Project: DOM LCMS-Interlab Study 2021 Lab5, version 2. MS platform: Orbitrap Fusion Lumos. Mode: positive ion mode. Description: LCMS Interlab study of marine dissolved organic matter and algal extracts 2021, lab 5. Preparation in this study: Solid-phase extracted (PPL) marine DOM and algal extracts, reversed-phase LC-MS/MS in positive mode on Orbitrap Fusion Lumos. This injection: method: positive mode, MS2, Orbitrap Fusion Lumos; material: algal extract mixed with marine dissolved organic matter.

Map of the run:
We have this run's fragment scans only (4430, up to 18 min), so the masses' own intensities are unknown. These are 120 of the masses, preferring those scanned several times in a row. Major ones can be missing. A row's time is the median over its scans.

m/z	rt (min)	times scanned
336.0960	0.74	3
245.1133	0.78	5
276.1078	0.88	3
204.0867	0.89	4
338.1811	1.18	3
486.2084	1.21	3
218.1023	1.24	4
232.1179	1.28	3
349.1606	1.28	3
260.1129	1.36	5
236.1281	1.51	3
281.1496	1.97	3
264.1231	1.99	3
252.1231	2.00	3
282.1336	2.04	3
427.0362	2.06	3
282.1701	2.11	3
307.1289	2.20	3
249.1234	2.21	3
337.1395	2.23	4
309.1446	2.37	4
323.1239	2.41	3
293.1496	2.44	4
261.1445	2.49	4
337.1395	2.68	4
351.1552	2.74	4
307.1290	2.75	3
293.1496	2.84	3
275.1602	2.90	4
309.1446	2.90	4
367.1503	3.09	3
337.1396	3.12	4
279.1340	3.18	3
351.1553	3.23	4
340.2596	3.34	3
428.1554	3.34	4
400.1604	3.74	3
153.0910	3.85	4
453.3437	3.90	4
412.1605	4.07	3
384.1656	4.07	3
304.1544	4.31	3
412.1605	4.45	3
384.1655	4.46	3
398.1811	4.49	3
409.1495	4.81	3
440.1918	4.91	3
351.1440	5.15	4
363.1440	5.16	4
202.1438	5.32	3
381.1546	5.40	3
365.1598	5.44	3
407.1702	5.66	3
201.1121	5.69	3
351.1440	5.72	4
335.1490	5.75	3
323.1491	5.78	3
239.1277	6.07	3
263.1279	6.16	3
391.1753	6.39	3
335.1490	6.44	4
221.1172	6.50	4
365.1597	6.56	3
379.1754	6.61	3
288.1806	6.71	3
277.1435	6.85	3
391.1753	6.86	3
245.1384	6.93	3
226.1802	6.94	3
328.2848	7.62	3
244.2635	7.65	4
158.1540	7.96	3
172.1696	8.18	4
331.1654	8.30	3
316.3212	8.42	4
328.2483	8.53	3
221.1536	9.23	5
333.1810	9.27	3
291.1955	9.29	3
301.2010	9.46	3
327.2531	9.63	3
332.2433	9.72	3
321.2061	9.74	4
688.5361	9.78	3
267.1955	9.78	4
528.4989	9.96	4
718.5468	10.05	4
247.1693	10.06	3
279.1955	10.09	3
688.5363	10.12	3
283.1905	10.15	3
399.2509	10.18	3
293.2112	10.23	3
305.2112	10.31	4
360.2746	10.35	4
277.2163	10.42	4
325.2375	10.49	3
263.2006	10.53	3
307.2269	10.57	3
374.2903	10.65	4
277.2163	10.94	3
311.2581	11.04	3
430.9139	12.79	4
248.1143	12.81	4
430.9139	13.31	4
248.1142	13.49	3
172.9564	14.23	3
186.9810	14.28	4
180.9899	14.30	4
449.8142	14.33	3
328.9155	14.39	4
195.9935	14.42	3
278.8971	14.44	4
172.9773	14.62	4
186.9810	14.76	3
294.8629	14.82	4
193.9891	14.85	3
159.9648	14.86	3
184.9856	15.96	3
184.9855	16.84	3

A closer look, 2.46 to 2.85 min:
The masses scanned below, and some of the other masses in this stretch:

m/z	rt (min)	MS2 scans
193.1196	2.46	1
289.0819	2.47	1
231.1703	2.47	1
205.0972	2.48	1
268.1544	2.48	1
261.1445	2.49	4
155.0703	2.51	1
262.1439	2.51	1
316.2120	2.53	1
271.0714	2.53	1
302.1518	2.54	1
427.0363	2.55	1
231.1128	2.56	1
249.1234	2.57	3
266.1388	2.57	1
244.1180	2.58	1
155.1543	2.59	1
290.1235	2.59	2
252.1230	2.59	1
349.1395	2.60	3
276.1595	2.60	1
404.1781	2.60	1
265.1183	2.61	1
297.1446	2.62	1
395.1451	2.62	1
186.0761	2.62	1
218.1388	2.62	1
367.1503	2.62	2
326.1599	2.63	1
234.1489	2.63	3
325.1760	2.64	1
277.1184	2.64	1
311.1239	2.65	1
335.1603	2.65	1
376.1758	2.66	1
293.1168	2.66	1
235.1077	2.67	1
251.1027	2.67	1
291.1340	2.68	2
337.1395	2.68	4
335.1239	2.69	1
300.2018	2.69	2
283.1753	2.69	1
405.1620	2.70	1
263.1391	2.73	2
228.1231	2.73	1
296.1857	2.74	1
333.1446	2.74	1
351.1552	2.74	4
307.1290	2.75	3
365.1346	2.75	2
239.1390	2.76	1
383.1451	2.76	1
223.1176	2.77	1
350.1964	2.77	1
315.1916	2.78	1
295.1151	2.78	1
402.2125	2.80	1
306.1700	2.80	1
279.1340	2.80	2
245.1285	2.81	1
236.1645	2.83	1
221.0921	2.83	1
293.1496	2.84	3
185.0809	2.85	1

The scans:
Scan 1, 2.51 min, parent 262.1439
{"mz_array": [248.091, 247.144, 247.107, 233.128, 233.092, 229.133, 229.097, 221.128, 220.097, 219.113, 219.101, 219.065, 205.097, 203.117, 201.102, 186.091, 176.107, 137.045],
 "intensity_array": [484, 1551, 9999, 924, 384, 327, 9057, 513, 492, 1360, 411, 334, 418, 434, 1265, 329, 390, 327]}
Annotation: Ion formula probably C15H20NO3+. Possibly formed in the source. Much of the strong signal is not assigned to this ion.

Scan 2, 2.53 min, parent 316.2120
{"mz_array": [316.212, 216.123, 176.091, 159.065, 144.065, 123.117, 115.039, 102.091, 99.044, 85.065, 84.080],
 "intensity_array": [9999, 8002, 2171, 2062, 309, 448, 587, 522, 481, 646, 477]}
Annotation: [M+H]+ of C16H29NO5; best candidate, uncertain: COC(=O)CCC(=O)OCCN1C(C)(C)CC(O)CC1(C)C.
Ranked candidates for C16H29NO5 [M+H]+: COC(=O)CCC(=O)OCCN1C(C)(C)CC(O)CC1(C)C (0.65); C=C(CC(=O)OC)OOCCN1C(C)(C)CC(O)CC1(C)C (0.06); COC(=O)CCC(=O)OCCN1C(C)(C)CCC(O)C1(C)C (0.03); not listed (0.26)
Peaks: 84.080 C5H10N+; 85.065 C5H9O+; 99.044 C5H7O2+; 102.091 C5H12NO+; 115.039 C5H7O3+; 123.117 C9H15+ (loss of C7H15NO5); 159.065 C7H11O4+ (loss of C9H19NO); 176.091 C7H14NO4+ (loss of C9H16O); 216.123 C10H18NO4+ (loss of C6H12O); 316.212 precursor

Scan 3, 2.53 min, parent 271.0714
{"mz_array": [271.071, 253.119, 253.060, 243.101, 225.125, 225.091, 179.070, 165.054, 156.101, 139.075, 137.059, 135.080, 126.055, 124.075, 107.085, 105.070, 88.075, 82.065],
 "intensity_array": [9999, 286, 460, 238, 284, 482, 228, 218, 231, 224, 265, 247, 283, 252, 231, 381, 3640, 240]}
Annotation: Ion formula probably C14H11N2O4+. This ion alone may not settle the call.

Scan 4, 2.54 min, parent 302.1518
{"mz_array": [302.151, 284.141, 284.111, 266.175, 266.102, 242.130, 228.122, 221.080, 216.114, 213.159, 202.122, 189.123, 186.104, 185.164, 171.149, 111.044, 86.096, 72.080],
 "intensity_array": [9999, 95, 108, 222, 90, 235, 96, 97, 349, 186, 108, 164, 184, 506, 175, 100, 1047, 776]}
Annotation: Neutral losses: HCl to 266.175, C2H4O2 to 242.130. Low-mass fragments fit 171.149 C9H19N2O+, 111.044 C6H7O2+, 86.096 C5H12N+, 72.080 C4H10N+. Commonly read as 86.096 (leucine or isoleucine immonium), though other structures fit.

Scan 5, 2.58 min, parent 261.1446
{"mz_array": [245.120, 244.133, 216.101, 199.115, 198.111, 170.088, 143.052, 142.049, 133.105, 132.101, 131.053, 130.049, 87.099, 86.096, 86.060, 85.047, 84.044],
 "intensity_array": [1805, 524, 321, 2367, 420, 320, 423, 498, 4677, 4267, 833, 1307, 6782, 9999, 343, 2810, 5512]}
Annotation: [M+H]+ of C11H20N2O5; probably gamma-Glutamylleucine, CC(C)CC(NC(=O)CCC(N)C(=O)O)C(=O)O or a near isomer. Class: Carboxylic acids and derivatives.
Ranked candidates for C11H20N2O5 [M+H]+: gamma-Glutamylleucine, CC(C)CC(NC(=O)CCC(N)C(=O)O)C(=O)O (0.31); Glu-Leu, CC(C)CC(NC(=O)C(N)CCC(=O)O)C(=O)O (0.04); gamma-Glu-Ile, CCC(C)C(NC(=O)CCC(N)C(=O)O)C(=O)O (0.04); not listed (0.61)
Peaks: 84.044 C4H6NO+ (loss of C7H15NO4); 86.096 C5H12N+ (loss of C6H9NO5); 130.049 C5H8NO3+ (loss of C6H13NO2); 132.101 C6H14NO2+ (loss of C5H7NO3); 142.049 C6H8NO3+ (loss of C5H13NO2); 198.111 C10H16NO3+ (loss of CH5NO2)

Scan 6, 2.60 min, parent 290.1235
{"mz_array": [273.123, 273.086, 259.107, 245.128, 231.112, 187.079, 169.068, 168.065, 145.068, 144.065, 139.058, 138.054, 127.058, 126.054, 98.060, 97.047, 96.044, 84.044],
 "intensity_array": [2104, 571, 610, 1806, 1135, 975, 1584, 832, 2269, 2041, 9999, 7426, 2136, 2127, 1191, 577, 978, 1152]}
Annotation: Ion formula probably C12H20NO7+.

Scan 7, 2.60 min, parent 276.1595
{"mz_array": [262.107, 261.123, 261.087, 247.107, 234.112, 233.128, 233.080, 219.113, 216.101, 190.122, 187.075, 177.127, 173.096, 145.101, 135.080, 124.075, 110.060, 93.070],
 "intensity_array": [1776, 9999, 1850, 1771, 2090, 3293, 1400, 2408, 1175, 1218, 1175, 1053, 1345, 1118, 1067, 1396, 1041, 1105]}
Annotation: The ion is C16H22NO3+. This scan alone may not settle the call. Much of the strong signal is not assigned to this ion.

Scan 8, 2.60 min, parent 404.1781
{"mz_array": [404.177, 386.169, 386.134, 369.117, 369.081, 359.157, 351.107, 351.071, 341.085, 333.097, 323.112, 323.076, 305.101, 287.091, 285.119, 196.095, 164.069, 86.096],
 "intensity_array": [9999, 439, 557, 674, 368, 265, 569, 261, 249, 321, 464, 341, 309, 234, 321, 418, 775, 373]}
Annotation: Low-mass fragments fit 86.096 C5H12N+. Commonly read as 86.096 (leucine or isoleucine immonium), though other structures fit.

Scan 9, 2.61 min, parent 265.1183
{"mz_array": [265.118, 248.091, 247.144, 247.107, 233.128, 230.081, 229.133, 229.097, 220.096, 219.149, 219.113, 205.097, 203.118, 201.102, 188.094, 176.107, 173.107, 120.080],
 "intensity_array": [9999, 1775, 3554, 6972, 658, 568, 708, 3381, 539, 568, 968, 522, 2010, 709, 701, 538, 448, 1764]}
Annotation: Ion formula probably C13H17N2O4+.
Peaks: 120.080 C8H10N+ (loss of C5H7NO4); 173.107 C11H13N2+ (loss of C2H4O4); 176.107 C11H14NO+ (loss of C2H3NO3); 188.094 C11H12N2O+•; 201.102 C12H13N2O+ (loss of CH2O2 + H2O); 203.118 C12H15N2O+ (loss of CH2O3); 205.097 C11H13N2O2+ (loss of C2H4O2); 219.113 C12H15N2O2+ (loss of CH2O2); 220.096 C12H14NO3+ (loss of CH3NO); 229.097 C13H13N2O2+ (loss of 2 H2O); 230.081 C13H12NO3+ (loss of H2O + NH3); 247.107 C13H15N2O3+ (loss of H2O); 248.091 C13H14NO4+ (loss of NH3); 265.118 precursor

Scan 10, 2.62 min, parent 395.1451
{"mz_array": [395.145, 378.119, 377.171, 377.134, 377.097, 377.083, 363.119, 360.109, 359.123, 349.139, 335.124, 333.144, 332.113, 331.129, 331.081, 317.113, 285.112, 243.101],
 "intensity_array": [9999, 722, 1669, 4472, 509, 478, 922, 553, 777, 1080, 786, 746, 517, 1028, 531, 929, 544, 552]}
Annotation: Ion formula probably C18H23N2O8+.
Peaks: 243.101 C15H15O3+ (loss of C3H8N2O5); 285.112 C17H17O4+ (loss of CH6N2O4); 317.113 C16H17N2O5+ (loss of C2H6O3); 331.081 C17H15O7+; 331.129 C17H19N2O5+ (loss of CH2O2 + H2O); 332.113 C17H18NO6+ (loss of CH5NO2); 333.144 C17H21N2O5+ (loss of CH2O3); 335.124 C16H19N2O6+ (loss of C2H4O2); 349.139 C17H21N2O6+ (loss of CH2O2); 359.123 C18H19N2O6+ (loss of 2 H2O); 377.134 C18H21N2O7+ (loss of H2O); 395.145 precursor

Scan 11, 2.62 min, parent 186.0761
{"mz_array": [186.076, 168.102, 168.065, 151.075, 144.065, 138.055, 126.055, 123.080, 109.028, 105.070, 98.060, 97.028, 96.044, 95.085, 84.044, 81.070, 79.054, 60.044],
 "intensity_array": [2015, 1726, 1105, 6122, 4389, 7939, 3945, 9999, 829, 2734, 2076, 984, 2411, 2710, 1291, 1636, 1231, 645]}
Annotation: C8H12NO4+; most likely C8H15NO6 as [M+H-2H2O]+. No structure assigned.
Peaks: 60.044 C2H6NO+ (loss of C6H6O3); 79.054 C6H7+ (loss of C2H5NO4); 81.070 C6H9+ (loss of C2H3NO4); 84.044 C4H6NO+ (loss of C4H6O3); 95.085 C7H11+ (loss of CHNO4); 96.044 C5H6NO+ (loss of C3H6O3); 97.028 C5H5O2+ (loss of C3H7NO2); 98.060 C5H8NO+ (loss of C3H4O3); 109.028 C6H5O2+ (loss of C2H7NO2); 126.055 C6H8NO2+ (loss of C2H4O2); 138.055 C7H8NO2+ (loss of CH4O2); 144.065 C6H10NO3+ (loss of C2H2O); 168.065 C8H10NO3+ (loss of H2O); 186.076 precursor

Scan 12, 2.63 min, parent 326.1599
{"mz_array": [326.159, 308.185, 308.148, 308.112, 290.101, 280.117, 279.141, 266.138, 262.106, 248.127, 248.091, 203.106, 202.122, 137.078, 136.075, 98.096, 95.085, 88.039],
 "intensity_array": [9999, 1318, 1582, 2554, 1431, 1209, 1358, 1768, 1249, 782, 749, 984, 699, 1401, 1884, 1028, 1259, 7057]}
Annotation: C16H24NO6+; most likely C16H23NO6 as [M+H]+. No structure assigned.
Peaks: 88.039 C3H6NO2+; 95.085 C7H11+; 98.096 C6H12N+; 136.075 C8H10NO+ (loss of C8H14O5); 202.122 C13H16NO+ (loss of C3H8O5); 203.106 C13H15O2+ (loss of C3H9NO4); 248.091 C13H14NO4+; 248.127 C14H18NO3+ (loss of C2H6O3); 262.106 C14H16NO4+; 266.138 C14H20NO4+ (loss of C2H4O2); 280.117 C14H18NO5+ (loss of C2H6O); 308.148 C16H22NO5+ (loss of H2O); 326.159 precursor

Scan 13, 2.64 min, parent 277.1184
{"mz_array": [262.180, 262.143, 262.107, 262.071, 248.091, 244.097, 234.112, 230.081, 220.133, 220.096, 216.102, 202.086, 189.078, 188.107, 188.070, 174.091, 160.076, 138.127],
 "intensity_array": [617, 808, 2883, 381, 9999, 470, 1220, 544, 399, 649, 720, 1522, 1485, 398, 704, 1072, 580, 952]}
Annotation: C14H17N2O4+; most likely C14H16N2O4 as [M+H]+. No structure assigned.
Peaks: 160.076 C10H10NO+ (loss of C4H7NO3); 174.091 C11H12NO+ (loss of C3H5NO3); 188.070 C11H10NO2+ (loss of C3H7NO2); 189.078 C11H11NO2+•; 202.086 C12H12NO2+ (loss of C2H5NO2); 216.102 C13H14NO2+ (loss of CH3NO2); 220.096 C12H14NO3+ (loss of C2H3NO); 230.081 C13H12NO3+ (loss of CH5NO); 234.112 C13H16NO3+ (loss of HNCO); 248.091 C13H14NO4+ (loss of CH3N)

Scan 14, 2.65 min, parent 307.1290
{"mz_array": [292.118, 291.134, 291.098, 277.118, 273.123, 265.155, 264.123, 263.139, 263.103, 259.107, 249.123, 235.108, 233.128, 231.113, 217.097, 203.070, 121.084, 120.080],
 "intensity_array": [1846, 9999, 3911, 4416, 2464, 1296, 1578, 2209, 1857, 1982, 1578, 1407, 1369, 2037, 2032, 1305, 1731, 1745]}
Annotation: The ion is C15H19N2O5+. This scan alone may not settle the call.
Peaks: 120.080 C8H10N+ (loss of C7H9NO5); 203.070 C12H11O3+ (loss of C3H8N2O2); 217.097 C12H13N2O2+ (loss of C3H6O3); 231.113 C13H15N2O2+ (loss of C2H4O3); 233.128 C13H17N2O2+ (loss of C2H2O3); 235.108 C12H15N2O3+ (loss of C3H4O2); 249.123 C13H17N2O3+ (loss of C2H2O2); 259.107 C14H15N2O3+ (loss of CH4O2); 263.139 C14H19N2O3+ (loss of CO2); 264.123 C14H18NO4+ (loss of HNCO); 277.118 C14H17N2O4+ (loss of CH2O); 291.098 C14H15N2O5+ (loss of CH4)

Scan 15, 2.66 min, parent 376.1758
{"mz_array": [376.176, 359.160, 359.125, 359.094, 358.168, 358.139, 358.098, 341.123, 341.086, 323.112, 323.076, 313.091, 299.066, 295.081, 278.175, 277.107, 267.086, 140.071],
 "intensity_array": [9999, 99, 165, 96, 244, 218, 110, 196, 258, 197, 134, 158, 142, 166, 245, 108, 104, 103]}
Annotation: Low-mass fragments fit 140.071 C7H10NO2+.

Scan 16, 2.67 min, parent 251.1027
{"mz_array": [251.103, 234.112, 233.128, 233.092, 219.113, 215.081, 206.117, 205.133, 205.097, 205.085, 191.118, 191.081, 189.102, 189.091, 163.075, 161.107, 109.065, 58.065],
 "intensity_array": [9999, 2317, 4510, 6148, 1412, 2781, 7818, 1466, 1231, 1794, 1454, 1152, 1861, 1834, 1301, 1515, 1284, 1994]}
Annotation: The ion is C12H15N2O4+.
Peaks: 58.065 C3H8N+ (loss of C9H7NO4); 109.065 C7H9O+ (loss of C5H6N2O3); 161.107 C10H13N2+ (loss of C2H2O4); 163.075 C10H11O2+ (loss of C2H4N2O2); 189.102 C11H13N2O+ (loss of CH2O3); 191.081 C10H11N2O2+ (loss of C2H4O2); 205.097 C11H13N2O2+ (loss of CH2O2); 215.081 C12H11N2O2+ (loss of 2 H2O); 233.092 C12H13N2O3+ (loss of H2O); 251.103 precursor

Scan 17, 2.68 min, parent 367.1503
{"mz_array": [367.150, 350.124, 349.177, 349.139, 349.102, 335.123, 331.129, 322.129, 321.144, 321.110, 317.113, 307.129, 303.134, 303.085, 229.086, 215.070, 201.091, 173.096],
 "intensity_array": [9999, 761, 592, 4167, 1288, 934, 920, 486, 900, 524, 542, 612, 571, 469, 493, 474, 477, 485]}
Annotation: Ion formula probably C17H23N2O7+.
Peaks: 173.096 C12H13O+ (loss of C5H10N2O6); 201.091 C13H13O2+ (loss of C4H10N2O5); 215.070 C13H11O3+ (loss of C4H12N2O4); 229.086 C14H13O3+ (loss of C3H10N2O4); 303.085 C16H15O6+; 307.129 C15H19N2O5+ (loss of C2H4O2); 317.113 C16H17N2O5+; 321.144 C16H21N2O5+ (loss of CH2O2); 322.129 C16H20NO6+ (loss of CH3NO); 331.129 C17H19N2O5+ (loss of 2 H2O); 335.123 C16H19N2O6+ (loss of CH4O); 349.139 C17H21N2O6+ (loss of H2O); 350.124 C17H20NO7+ (loss of NH3); 367.150 precursor

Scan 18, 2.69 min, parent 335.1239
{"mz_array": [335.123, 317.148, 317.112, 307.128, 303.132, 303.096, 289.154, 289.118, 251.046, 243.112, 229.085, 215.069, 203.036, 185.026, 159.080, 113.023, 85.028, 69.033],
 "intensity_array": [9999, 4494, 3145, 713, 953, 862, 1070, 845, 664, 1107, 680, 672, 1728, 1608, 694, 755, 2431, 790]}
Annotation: Ion formula probably C16H19N2O6+.
Peaks: 69.033 C4H5O+; 85.028 C4H5O2+; 113.023 C5H5O3+; 159.080 C11H11O+ (loss of C5H8N2O5); 215.069 C13H11O3+ (loss of C3H8N2O3); 229.085 C14H13O3+ (loss of C2H6N2O3); 243.112 C14H15N2O2+ (loss of C2H4O4); 289.118 C15H17N2O4+ (loss of CH2O2); 303.096 C15H15N2O5+ (loss of CH4O); 307.128 C15H19N2O5+ (loss of CO); 317.112 C16H17N2O5+ (loss of H2O); 335.123 precursor

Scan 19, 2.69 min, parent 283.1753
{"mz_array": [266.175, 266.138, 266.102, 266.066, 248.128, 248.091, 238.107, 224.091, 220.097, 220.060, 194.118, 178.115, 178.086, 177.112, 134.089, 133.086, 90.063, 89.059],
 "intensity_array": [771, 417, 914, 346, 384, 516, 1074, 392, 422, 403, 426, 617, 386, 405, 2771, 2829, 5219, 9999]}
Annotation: [M+H]+ of C12H26O7; best candidate, uncertain: Hexaethylene glycol, OCCOCCOCCOCCOCCOCCO.
Ranked candidates for C12H26O7 [M+H]+: Hexaethylene glycol, OCCOCCOCCOCCOCCOCCO (0.57); not listed (0.43)
Peaks: 89.059 C4H9O2+ (loss of C8H18O5); 133.086 C6H13O3+ (loss of C6H14O4); 177.112 C8H17O4+ (loss of C4H10O3)

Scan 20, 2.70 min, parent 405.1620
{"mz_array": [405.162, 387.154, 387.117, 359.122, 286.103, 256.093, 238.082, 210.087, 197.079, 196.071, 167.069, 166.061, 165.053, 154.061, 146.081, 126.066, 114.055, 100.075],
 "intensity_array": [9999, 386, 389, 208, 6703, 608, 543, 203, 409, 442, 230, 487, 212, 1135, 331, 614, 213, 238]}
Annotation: Candidate ion formulas, none certain: C15H25N4O9+, score 0.53. The first would be C15H24N4O9 as [M+H]+. Assuming C15H25N4O9+: peaks explained: 286.103 C11H16N3O6+, 256.093 C10H14N3O5+, 238.082 C10H12N3O4+, 196.071 C8H10N3O3+, 166.061 C7H8N3O2+, 154.061 C6H8N3O2+, 146.081 C6H12NO3+, 126.066 C5H8N3O+.

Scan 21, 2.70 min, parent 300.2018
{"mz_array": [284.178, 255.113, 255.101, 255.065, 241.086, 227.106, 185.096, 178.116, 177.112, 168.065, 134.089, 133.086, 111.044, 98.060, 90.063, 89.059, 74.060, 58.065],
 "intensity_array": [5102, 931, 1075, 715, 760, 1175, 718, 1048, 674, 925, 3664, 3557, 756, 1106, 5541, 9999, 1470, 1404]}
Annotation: Elutes with scan 19, and together they fit one molecule, C12H26O7, as [M+H]+ there and [M+NH4]+ here. The ion is then C12H30NO7+.

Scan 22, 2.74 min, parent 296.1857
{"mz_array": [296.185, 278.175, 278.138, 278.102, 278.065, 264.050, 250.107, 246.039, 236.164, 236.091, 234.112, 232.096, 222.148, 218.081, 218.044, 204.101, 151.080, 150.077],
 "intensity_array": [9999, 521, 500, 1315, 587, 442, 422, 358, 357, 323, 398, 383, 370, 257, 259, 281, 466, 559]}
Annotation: Ion formula probably C16H26NO4+.

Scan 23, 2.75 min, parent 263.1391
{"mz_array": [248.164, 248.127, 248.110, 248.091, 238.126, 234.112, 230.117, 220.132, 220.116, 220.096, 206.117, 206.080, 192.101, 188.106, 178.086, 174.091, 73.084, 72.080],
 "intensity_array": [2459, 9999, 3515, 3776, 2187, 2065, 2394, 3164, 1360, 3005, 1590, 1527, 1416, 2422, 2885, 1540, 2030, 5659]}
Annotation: Ion formula probably C14H19N2O3+. Possibly formed in the source.
Peaks: 72.080 C4H10N+ (loss of C10H9NO3); 174.091 C11H12NO+ (loss of C3H7NO2); 178.086 C10H12NO2+ (loss of C4H7NO); 188.106 C12H14NO+ (loss of C2H5NO2); 192.101 C11H14NO2+ (loss of C3H5NO); 206.080 C11H12NO3+ (loss of C3H7N); 206.117 C12H16NO2+ (loss of C2H3NO); 220.096 C12H14NO3+ (loss of C2H5N); 220.132 C13H18NO2+ (loss of HNCO); 234.112 C13H16NO3+ (loss of CH3N)

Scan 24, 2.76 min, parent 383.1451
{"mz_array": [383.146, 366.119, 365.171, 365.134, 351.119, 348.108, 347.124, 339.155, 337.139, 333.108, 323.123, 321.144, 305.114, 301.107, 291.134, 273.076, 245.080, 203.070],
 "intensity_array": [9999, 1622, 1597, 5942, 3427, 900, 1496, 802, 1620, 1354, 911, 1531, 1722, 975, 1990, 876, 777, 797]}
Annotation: C17H23N2O8+; most likely C17H22N2O8 as [M+H]+. No structure assigned. This scan alone may not settle the call.
Peaks: 203.070 C12H11O3+ (loss of C5H12N2O5); 245.080 C14H13O4+ (loss of C3H10N2O4); 273.076 C15H13O5+; 291.134 C15H19N2O4+ (loss of C2H4O4); 321.144 C16H21N2O5+ (loss of CH2O3); 323.123 C15H19N2O6+ (loss of C2H4O2); 333.108 C16H17N2O6+; 337.139 C16H21N2O6+ (loss of CH2O2); 339.155 C16H23N2O6+ (loss of CO2); 348.108 C17H18NO7+ (loss of H2O + NH3); 351.119 C16H19N2O7+ (loss of CH4O); 365.134 C17H21N2O7+ (loss of H2O); 366.119 C17H20NO8+ (loss of NH3); 383.146 precursor

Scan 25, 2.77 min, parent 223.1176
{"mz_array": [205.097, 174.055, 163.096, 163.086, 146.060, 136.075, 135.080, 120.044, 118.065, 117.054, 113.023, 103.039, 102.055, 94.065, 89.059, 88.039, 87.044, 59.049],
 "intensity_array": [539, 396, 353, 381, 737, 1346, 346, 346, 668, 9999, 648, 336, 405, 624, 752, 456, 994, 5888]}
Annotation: C9H19O6+; most likely C9H18O6 as [M+H]+. No structure assigned.
Peaks: 59.049 C3H7O+ (loss of C6H12O5); 87.044 C4H7O2+ (loss of C5H12O4); 89.059 C4H9O2+ (loss of C5H10O4); 113.023 C5H5O3+; 117.054 C5H9O3+ (loss of C4H10O3)

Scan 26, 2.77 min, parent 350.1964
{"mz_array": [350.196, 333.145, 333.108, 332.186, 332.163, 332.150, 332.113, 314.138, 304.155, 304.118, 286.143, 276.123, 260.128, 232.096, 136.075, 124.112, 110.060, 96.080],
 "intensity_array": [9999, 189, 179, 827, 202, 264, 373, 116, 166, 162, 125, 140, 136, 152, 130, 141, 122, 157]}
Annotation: Ion formula probably C19H28NO5+.
Peaks: 96.080 C6H10N+; 110.060 C6H8NO+; 124.112 C8H14N+; 136.075 C8H10NO+; 232.096 C13H14NO3+ (loss of C6H14O2); 260.128 C15H18NO3+ (loss of C4H10O2); 276.123 C15H18NO4+ (loss of C4H10O); 286.143 C17H20NO3+; 332.186 C19H26NO4+ (loss of H2O); 350.196 precursor

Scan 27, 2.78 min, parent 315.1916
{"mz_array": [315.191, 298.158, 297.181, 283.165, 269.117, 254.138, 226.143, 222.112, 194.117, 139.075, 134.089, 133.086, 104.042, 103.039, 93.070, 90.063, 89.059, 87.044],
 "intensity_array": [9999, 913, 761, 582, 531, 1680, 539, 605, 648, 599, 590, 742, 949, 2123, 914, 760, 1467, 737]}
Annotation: Candidate ion formulas, none certain: C15H27N2O5+, score 0.87. The first would be C15H26N2O5 as [M+H]+. Assuming C15H27N2O5+: fragments: 297.181 C15H25N2O4+, 283.165 C14H23N2O4+, 254.138 C13H20NO4+, 226.143 C12H20NO3+, 222.112 C12H16NO3+, 194.117 C11H16NO2+, 139.075 C8H11O2+, 133.086 C6H13O3+, 103.039 C4H7O3+, 93.070 C7H9+, 89.059 C4H9O2+, 87.044 C4H7O2+. Neutral losses: H2O to 297.181, CH4O to 283.165.

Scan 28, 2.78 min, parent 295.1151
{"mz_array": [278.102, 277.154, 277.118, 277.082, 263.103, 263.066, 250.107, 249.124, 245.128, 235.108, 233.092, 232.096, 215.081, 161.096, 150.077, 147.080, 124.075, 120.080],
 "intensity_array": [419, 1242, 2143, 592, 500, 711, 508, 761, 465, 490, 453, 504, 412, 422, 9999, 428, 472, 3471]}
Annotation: Candidate ion formulas, none certain: C11H15N6O4+, score 0.43. Low-mass fragments fit 150.077 C6H8N5+, 120.080 C8H10N+. Commonly read as 120.080 (phenylalanine immonium), though other structures fit.

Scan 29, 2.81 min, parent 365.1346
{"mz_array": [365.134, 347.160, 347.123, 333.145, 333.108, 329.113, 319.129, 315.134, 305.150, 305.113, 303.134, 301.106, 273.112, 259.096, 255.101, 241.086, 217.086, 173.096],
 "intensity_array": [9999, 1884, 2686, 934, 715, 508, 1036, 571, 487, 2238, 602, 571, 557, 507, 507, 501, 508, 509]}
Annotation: Elutes with scan 24, and together they fit one molecule, C17H22N2O8, as [M+H]+ there and [M+H-H2O]+ here. The ion is then C17H21N2O7+.
Peaks: 173.096 C12H13O+ (loss of C5H8N2O6); 217.086 C13H13O3+ (loss of C4H8N2O4); 241.086 C15H13O3+ (loss of C2H8N2O4); 255.101 C16H15O3+ (loss of CH6N2O4); 259.096 C15H15O4+ (loss of C2H6N2O3); 273.112 C16H17O4+ (loss of CH4N2O3); 303.134 C16H19N2O4+ (loss of CH2O3); 305.113 C15H17N2O5+ (loss of C2H4O2); 319.129 C16H19N2O5+ (loss of CH2O2); 329.113 C17H17N2O5+ (loss of 2 H2O); 333.108 C16H17N2O6+ (loss of CH4O); 347.123 C17H19N2O6+ (loss of H2O); 365.134 precursor

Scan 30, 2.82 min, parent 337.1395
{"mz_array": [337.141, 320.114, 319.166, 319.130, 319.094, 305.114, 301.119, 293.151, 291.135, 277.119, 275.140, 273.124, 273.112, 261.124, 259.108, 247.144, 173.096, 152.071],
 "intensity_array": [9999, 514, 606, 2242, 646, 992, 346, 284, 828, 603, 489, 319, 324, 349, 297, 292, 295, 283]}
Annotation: The ion is C16H21N2O6+.

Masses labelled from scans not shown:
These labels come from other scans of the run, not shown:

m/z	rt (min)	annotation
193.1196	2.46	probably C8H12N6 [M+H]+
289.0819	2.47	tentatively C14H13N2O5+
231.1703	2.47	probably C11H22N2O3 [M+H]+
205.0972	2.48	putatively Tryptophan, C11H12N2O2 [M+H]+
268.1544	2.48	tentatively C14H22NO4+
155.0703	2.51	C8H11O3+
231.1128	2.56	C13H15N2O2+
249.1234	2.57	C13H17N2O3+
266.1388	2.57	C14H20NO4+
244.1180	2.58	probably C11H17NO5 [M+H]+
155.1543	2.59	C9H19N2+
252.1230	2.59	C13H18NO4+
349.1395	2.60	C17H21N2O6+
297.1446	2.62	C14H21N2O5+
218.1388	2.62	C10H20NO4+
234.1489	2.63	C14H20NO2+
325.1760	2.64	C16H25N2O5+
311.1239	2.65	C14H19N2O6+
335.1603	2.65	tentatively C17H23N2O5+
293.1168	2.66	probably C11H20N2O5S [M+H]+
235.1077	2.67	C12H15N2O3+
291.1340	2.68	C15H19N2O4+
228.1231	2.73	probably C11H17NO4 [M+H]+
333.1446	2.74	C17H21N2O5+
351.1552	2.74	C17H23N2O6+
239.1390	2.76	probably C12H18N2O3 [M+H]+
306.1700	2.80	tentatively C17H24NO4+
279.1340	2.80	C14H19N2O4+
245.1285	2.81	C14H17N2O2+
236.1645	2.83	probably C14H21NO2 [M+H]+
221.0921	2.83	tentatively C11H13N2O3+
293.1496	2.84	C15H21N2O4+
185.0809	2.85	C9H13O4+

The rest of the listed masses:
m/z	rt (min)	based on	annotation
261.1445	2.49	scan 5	likely gamma-Glutamylleucine or an isomer, C11H20N2O5 [M+H]+
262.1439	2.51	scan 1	tentatively C15H20NO3+ (the spectrum may be mixed)
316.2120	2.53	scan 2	tentatively COC(=O)CCC(=O)OCCN1C(C)(C)CC(O)CC1(C)C, C16H29NO5 [M+H]+, usually a lab contaminant
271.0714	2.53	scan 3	tentatively C14H11N2O4+
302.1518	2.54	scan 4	unassigned
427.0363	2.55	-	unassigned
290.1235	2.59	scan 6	tentatively C12H20NO7+
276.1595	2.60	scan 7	probably C16H22NO3+ (the spectrum may be mixed)
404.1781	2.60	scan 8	unassigned
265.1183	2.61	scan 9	tentatively C13H17N2O4+
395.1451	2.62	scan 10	tentatively C18H23N2O8+
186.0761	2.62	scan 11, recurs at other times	probably C8H15NO6 [M+H-2H2O]+ (perhaps background, or a peak's tail)
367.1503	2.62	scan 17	tentatively C17H23N2O7+
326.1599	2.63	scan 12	probably C16H23NO6 [M+H]+
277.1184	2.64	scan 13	probably C14H16N2O4 [M+H]+
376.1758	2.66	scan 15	unassigned
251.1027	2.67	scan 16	C12H15N2O4+
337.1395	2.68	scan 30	probably C16H21N2O6+
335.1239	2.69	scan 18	tentatively C16H19N2O6+
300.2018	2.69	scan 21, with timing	probably [M+NH4]+ of the molecule that gives 283.1753 (tentatively Hexaethylene glycol), usually a lab contaminant
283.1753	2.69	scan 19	tentatively Hexaethylene glycol, C12H26O7 [M+H]+, usually a lab contaminant
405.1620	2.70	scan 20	unassigned
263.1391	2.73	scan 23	tentatively C14H19N2O3+
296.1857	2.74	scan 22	tentatively C16H26NO4+
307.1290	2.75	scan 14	probably C15H19N2O5+
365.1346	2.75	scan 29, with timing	probably [M+H-H2O]+ of the molecule that gives 383.1451 (C17H22N2O8)
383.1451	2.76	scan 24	probably C17H22N2O8 [M+H]+
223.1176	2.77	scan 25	probably C9H18O6 [M+H]+
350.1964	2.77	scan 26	tentatively C19H28NO5+
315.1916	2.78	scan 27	unassigned
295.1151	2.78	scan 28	unassigned
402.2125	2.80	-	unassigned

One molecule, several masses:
- At 2.69 min, 2 masses probably come from one molecule, tentatively Hexaethylene glycol (C12H26O7), usually a lab contaminant: 283.1753 [M+H]+ and 300.2018 [M+NH4]+.
- At 2.76 min, 2 masses probably come from one molecule, C17H22N2O8: 383.1451 [M+H]+ and 365.1346 [M+H-H2O]+.